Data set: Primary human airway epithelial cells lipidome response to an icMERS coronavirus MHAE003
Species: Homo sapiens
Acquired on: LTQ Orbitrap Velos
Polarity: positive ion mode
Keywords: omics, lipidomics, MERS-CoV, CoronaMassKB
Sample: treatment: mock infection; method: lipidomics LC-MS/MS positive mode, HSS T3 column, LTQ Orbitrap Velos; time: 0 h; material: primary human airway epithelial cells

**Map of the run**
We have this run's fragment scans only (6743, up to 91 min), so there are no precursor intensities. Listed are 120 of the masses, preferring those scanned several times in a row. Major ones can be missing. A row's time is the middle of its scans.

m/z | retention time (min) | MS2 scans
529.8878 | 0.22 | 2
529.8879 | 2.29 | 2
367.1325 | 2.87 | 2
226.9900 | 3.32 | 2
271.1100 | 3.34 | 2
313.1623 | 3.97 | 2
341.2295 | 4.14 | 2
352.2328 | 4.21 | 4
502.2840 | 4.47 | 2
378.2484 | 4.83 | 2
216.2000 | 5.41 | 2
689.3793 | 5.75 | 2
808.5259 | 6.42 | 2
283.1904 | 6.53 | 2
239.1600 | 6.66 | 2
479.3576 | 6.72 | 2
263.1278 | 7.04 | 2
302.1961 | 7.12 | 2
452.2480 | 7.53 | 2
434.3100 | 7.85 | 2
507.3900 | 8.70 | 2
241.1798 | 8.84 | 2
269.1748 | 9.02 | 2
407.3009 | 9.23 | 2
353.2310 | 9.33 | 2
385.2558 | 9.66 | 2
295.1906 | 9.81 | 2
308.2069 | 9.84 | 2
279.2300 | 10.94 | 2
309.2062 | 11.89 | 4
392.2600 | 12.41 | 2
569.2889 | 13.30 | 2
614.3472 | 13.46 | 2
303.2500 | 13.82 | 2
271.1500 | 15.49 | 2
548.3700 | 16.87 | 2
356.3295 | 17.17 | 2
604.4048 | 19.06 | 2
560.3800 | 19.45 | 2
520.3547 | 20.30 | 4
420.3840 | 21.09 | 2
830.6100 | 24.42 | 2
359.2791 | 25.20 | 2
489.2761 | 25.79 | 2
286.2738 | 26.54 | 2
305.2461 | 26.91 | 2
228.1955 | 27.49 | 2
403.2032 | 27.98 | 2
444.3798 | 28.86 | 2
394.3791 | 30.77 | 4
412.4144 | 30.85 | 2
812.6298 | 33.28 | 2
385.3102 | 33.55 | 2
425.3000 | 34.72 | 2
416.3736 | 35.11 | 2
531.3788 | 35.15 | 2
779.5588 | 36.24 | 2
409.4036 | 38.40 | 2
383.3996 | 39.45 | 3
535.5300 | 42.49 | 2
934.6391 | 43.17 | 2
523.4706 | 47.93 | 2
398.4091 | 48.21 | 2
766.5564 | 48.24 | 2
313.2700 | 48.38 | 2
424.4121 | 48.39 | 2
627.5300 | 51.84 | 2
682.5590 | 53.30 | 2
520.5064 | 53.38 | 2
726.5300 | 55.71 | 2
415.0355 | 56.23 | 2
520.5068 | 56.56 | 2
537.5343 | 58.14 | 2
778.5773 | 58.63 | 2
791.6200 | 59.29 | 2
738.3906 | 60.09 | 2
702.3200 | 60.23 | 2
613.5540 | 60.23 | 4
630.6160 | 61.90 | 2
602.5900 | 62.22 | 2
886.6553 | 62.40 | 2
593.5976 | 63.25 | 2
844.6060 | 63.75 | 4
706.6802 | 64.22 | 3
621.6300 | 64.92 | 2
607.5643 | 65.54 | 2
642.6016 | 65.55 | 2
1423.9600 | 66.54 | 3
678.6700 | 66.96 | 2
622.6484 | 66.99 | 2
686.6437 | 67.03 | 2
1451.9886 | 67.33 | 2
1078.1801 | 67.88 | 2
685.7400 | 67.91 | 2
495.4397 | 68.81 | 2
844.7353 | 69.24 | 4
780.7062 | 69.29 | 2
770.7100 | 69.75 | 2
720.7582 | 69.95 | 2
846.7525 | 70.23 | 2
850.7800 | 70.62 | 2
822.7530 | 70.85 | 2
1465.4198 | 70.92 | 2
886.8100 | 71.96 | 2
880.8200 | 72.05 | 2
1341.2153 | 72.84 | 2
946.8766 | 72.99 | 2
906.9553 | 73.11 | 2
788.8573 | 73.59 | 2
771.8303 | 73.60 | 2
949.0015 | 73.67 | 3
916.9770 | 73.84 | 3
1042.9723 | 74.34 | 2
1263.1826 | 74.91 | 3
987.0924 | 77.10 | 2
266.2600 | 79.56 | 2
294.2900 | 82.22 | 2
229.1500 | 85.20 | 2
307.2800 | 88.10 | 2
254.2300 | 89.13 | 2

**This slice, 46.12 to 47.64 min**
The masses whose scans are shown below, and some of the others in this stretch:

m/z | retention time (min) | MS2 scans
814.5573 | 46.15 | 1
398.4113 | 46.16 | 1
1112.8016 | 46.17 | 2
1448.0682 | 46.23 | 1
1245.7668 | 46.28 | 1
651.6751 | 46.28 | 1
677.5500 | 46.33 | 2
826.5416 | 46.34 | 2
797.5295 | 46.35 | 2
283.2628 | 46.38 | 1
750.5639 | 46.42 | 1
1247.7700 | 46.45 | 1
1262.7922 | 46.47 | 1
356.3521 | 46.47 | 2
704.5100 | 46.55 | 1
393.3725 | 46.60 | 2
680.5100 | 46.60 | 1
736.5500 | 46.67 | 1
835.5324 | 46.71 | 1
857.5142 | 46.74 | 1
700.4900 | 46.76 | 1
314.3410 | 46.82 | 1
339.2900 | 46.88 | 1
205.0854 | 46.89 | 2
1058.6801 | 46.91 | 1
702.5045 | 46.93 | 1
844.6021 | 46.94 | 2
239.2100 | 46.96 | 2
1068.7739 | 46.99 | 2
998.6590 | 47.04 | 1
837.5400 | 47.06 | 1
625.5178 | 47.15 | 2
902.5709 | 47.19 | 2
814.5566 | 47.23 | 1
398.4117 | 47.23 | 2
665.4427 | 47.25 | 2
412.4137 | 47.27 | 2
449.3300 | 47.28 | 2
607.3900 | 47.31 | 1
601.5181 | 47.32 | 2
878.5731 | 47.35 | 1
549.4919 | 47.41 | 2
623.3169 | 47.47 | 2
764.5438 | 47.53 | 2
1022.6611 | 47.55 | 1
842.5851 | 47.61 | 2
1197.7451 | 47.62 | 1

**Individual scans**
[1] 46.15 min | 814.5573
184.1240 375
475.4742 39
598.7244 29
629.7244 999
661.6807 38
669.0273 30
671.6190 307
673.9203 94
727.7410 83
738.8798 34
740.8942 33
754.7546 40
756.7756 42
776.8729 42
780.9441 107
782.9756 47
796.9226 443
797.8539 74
Best ion formula, uncertain: C44H81NO10P+. This scan alone may not settle the call. Some main peaks are unassigned, so the spectrum may be mixed.

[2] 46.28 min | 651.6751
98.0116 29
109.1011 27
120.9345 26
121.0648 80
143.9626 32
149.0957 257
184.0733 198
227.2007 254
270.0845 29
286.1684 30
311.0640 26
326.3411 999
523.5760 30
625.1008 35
The ion at 326.3411 would be the monomer if this is a proton-bound dimer. Ranked ion formulas (unconfirmed): C42H87N2O2+, score 0.34. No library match.

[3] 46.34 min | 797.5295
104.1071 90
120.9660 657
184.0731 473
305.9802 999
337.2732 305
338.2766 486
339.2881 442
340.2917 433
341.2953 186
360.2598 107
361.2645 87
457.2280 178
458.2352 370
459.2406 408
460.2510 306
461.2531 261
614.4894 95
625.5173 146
Small ions: 104.1071 C5H14NO+. Formula: undetermined. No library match.

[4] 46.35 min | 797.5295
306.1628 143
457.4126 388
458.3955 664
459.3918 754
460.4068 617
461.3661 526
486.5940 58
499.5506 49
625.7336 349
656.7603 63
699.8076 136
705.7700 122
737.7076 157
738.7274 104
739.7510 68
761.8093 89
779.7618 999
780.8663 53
Best ion formula, uncertain: C42H79NaO10P+. Another ion of the same compound would help confirm this.

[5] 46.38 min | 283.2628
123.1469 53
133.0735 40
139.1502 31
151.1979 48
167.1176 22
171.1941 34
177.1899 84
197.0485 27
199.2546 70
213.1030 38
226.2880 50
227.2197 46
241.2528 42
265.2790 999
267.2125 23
Best ion formula, uncertain: C18H35O2+. Some main peaks are unassigned, so the spectrum may be mixed.

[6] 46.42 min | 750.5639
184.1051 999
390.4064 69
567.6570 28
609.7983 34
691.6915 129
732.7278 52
Best ion formula, uncertain: C40H81NO9P+. This scan alone may not settle the call. Some main peaks are unassigned, so the spectrum may be mixed.

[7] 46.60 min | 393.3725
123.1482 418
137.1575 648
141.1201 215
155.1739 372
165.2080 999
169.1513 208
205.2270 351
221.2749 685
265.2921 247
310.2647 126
Best ion formula, uncertain: C26H49O2+. This scan alone may not settle the call. Some main peaks are unassigned, so the spectrum may be mixed.

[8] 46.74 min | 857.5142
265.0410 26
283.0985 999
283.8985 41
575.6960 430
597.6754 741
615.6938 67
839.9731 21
Best ion formula, uncertain: C43H79NaO13P+. This scan alone may not settle the call. Some main peaks are unassigned, so the spectrum may be mixed.

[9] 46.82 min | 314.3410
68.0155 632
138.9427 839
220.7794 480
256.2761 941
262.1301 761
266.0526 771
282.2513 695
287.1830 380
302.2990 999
Best ion formula, uncertain: C20H44NO+. Some main peaks are unassigned, so the spectrum may be mixed.

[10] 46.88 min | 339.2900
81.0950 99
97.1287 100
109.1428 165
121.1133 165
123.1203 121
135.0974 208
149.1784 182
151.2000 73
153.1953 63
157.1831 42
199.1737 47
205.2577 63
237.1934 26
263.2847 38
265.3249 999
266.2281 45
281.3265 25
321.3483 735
Best ion formula, uncertain: C21H39O3+. This scan alone may not settle the call. Some main peaks are unassigned, so the spectrum may be mixed.

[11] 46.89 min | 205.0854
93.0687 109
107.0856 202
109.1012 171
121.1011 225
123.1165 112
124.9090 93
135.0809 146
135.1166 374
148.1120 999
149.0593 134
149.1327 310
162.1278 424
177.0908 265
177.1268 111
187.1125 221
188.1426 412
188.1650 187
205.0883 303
Best ion formula, uncertain: C12H13O3+. This spectrum alone may not be enough to confirm it.

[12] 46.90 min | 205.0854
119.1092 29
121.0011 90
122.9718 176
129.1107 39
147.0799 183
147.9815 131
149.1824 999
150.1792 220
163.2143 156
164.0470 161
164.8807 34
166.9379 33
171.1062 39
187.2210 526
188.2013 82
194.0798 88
Best ion formula, uncertain: C12H13O3+. Some main peaks are unassigned, so the spectrum may be mixed.

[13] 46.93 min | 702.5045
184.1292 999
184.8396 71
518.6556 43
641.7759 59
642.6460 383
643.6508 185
Best ion formula, uncertain: C38H73NO8P+. This scan alone may not settle the call. Some main peaks are unassigned, so the spectrum may be mixed.

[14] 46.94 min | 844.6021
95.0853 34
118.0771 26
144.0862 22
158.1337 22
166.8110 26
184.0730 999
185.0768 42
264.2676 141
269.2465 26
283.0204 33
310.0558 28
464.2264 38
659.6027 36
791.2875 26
Probably PS 40:2, C46H86NO10P, as [M+H]+. This scan alone may not settle the call.
Assigned peaks:
- 264.2676: C18H34N+
- 184.0730: C5H15NO4P+

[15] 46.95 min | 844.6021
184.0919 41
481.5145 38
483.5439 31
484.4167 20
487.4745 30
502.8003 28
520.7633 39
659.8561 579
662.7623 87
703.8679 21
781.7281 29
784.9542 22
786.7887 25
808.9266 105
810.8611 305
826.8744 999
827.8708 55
Best ion formula, uncertain: C46H87NO10P+. This scan alone may not settle the call. Some main peaks are unassigned, so the spectrum may be mixed.

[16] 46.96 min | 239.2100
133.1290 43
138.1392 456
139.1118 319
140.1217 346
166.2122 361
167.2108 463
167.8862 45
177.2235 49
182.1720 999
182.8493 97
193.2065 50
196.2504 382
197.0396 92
Composition C14H27N2O+; not identified further. This scan alone may not settle the call. Some main peaks are unassigned, so the spectrum may be mixed.

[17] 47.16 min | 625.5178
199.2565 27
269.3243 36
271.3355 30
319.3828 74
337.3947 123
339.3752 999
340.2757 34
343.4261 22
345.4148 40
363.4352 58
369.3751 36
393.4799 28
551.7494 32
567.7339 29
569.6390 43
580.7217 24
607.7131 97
Composition C41H69O4+; not identified further. This scan alone may not settle the call. Some main peaks are unassigned, so the spectrum may be mixed.

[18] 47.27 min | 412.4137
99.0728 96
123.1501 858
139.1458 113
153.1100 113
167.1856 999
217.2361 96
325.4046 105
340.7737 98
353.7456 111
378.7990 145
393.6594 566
Composition C26H54NO2+; not identified further. This scan alone may not settle the call. Some main peaks are unassigned, so the spectrum may be mixed.

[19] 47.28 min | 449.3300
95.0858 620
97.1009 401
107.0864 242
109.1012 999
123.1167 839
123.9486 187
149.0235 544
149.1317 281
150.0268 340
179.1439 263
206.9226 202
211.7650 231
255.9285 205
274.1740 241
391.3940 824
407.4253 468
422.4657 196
Small ions: 149.1317 C11H17+, 123.1167 C9H15+, 109.1012 C8H13+, 107.0864 C8H11+, 97.1009 C7H13+, 95.0858 C7H11+. Formula: undetermined. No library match.

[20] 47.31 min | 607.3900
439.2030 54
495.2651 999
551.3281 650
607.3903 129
Best ion formula, uncertain: C38H56O4P+.
Assigned peaks:
- 607.3903: C38H56O4P+ precursor
- 551.3281: C34H48O4P+ (C4H8 lost)
- 495.2651: C30H40O4P+ (C8H16 lost)
- 439.2030: C26H32O4P+ (C12H24 lost)
Ranked candidates for C38H55O4P [M+H]+:
- CC(C)(C)c1ccc(OP(=O)(Oc2ccc(C(C)(C)C)cc2C(C)(C)C)Oc2ccc(C(C)(C)C)cc2C(C)(C)C)cc1 (in silico) (14%)
- other (86%)

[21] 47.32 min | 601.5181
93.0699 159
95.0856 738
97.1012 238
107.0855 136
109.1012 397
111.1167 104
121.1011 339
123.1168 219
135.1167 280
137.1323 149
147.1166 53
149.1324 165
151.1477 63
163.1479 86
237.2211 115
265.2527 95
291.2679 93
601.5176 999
Likely formula C39H70O5 ([M+H-H2O]+, ion C39H69O4+).
Assigned peaks:
- 601.5176: C39H69O4+ precursor
- 291.2679: C20H35O+
- 265.2527: C18H33O+
- 237.2211: C16H29O+
- 163.1479: C12H19+
- 151.1477: C11H19+
- 149.1324: C11H17+
- 147.1166: C11H15+
- 137.1323: C10H17+
- 135.1167: C10H15+
- 123.1168: C9H15+
- 121.1011: C9H13+
- 111.1167: C8H15+
- 109.1012: C8H13+
- 107.0855: C8H11+
- 97.1012: C7H13+
- 95.0856: C7H11+
- 93.0699: C7H9+

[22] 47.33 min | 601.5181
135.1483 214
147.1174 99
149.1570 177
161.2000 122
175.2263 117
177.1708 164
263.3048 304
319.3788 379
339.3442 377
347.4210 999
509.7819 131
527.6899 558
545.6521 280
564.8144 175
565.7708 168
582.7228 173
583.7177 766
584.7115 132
Best ion formula, uncertain: C39H69O4+.

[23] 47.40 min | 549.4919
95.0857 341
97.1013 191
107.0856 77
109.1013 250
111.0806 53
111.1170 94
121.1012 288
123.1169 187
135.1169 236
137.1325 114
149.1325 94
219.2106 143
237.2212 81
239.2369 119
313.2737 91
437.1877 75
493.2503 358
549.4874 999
Small ions: 149.1325 C11H17+, 137.1325 C10H17+, 135.1169 C10H15+, 123.1169 C9H15+, 121.1012 C9H13+, 111.1170 C8H15+, 111.0806 C7H11O+, 109.1013 C8H13+, 107.0856 C8H11+, 97.1013 C7H13+, 95.0857 C7H11+. Formula: undetermined. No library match.

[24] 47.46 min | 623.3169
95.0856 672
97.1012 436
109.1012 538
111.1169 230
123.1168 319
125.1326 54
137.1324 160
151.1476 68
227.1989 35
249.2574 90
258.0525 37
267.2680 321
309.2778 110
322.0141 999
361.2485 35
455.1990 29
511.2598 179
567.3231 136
Small ions: 151.1476 C11H19+, 137.1324 C10H17+, 125.1326 C9H17+, 123.1168 C9H15+, 111.1169 C8H15+, 109.1012 C8H13+, 97.1012 C7H13+, 95.0856 C7H11+. Formula: undetermined. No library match.

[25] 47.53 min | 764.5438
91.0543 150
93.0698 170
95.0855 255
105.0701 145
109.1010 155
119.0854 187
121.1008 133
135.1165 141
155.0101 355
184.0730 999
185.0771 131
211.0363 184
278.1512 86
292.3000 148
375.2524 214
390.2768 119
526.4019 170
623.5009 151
Best ion formula, uncertain: C40H79NO10P+. This scan alone may not settle the call.
Assigned peaks:
- 623.5009: C34H72O7P+ (C6H7NO3 lost)
- 526.4019: C30H57NO4P+
- 375.2524: C23H35O4+
- 292.3000: C20H38N+
- 278.1512: C12H25NO4P+
- 211.0363: C6H12O6P+
- 184.0730: C5H15NO4P+
- 155.0101: C3H8O5P+
- 135.1165: C10H15+
- 121.1008: C9H13+
- 119.0854: C9H11+
- 109.1010: C8H13+
- 105.0701: C8H9+
- 95.0855: C7H11+
- 93.0698: C7H9+
- 91.0543: C7H7+

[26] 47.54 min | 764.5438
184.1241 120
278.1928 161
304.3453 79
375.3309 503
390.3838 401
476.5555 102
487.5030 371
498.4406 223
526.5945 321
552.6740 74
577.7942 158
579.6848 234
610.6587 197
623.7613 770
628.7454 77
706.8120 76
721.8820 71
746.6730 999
Best ion formula, uncertain: C40H79NO10P+.

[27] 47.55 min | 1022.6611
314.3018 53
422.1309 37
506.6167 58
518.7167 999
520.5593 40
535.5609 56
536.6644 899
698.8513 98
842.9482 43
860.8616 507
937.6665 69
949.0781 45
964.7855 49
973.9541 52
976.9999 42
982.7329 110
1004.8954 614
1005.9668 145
Best ion formula, uncertain: C52H96NO18+. This scan alone may not settle the call. Some main peaks are unassigned, so the spectrum may be mixed.

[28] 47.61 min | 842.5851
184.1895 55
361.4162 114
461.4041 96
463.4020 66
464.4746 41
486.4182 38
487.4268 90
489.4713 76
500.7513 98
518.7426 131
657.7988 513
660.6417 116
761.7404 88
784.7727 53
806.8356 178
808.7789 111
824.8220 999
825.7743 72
Best ion formula, uncertain: C46H85NO10P+. This scan alone may not settle the call. Some main peaks are unassigned, so the spectrum may be mixed.

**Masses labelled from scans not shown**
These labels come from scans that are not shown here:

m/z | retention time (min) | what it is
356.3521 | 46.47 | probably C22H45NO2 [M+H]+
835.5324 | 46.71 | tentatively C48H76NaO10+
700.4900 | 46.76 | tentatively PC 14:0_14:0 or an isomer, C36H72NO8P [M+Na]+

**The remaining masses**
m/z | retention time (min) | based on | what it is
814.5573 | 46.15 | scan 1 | tentatively C44H81NO10P+ (the spectrum may be mixed)
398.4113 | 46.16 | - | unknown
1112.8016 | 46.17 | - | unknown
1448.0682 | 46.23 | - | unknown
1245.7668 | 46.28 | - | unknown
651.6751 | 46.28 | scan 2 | unknown
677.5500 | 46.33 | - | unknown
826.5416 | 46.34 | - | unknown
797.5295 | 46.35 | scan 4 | tentatively C42H79NaO10P+
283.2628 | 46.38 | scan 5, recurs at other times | tentatively C18H35O2+ (the spectrum may be mixed) (perhaps background, or a peak's tail)
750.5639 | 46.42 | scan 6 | tentatively C40H81NO9P+ (the spectrum may be mixed)
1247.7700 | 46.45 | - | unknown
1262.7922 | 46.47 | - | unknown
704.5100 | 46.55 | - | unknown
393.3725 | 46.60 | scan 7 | tentatively C26H49O2+ (the spectrum may be mixed)
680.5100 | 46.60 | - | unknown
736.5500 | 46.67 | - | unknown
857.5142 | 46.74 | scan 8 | tentatively C43H79NaO13P+ (the spectrum may be mixed)
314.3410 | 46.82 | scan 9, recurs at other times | tentatively C20H44NO+ (the spectrum may be mixed) (perhaps background, or a peak's tail)
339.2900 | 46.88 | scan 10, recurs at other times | tentatively C21H39O3+ (the spectrum may be mixed) (perhaps background, or a peak's tail)
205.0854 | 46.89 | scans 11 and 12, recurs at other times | tentatively C12H13O3+ (perhaps background, or a peak's tail)
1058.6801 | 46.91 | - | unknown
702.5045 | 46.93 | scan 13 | tentatively C38H73NO8P+ (the spectrum may be mixed)
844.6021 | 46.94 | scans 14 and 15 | likely PS 40:2, C46H86NO10P [M+H]+
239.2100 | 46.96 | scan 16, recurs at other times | probably C14H27N2O+ (the spectrum may be mixed) (perhaps background, or a peak's tail)
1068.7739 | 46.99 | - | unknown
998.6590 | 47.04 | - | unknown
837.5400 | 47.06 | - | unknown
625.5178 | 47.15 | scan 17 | probably C41H69O4+ (the spectrum may be mixed)
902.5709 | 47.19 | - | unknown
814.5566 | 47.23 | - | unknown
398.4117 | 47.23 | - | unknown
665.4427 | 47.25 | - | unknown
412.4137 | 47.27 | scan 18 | probably C26H54NO2+ (the spectrum may be mixed)
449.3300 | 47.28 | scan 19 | unknown
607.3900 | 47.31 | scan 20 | tentatively C38H56O4P+
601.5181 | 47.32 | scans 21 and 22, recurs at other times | probably C39H70O5 [M+H-H2O]+ (perhaps background, or a peak's tail)
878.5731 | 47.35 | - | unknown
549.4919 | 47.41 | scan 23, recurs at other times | unknown (perhaps background, or a peak's tail)
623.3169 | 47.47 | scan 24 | unknown
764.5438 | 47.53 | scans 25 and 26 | tentatively C40H79NO10P+
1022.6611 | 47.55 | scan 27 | tentatively C52H96NO18+ (the spectrum may be mixed)
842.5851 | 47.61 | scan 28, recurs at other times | tentatively C46H85NO10P+ (the spectrum may be mixed) (perhaps background, or a peak's tail)
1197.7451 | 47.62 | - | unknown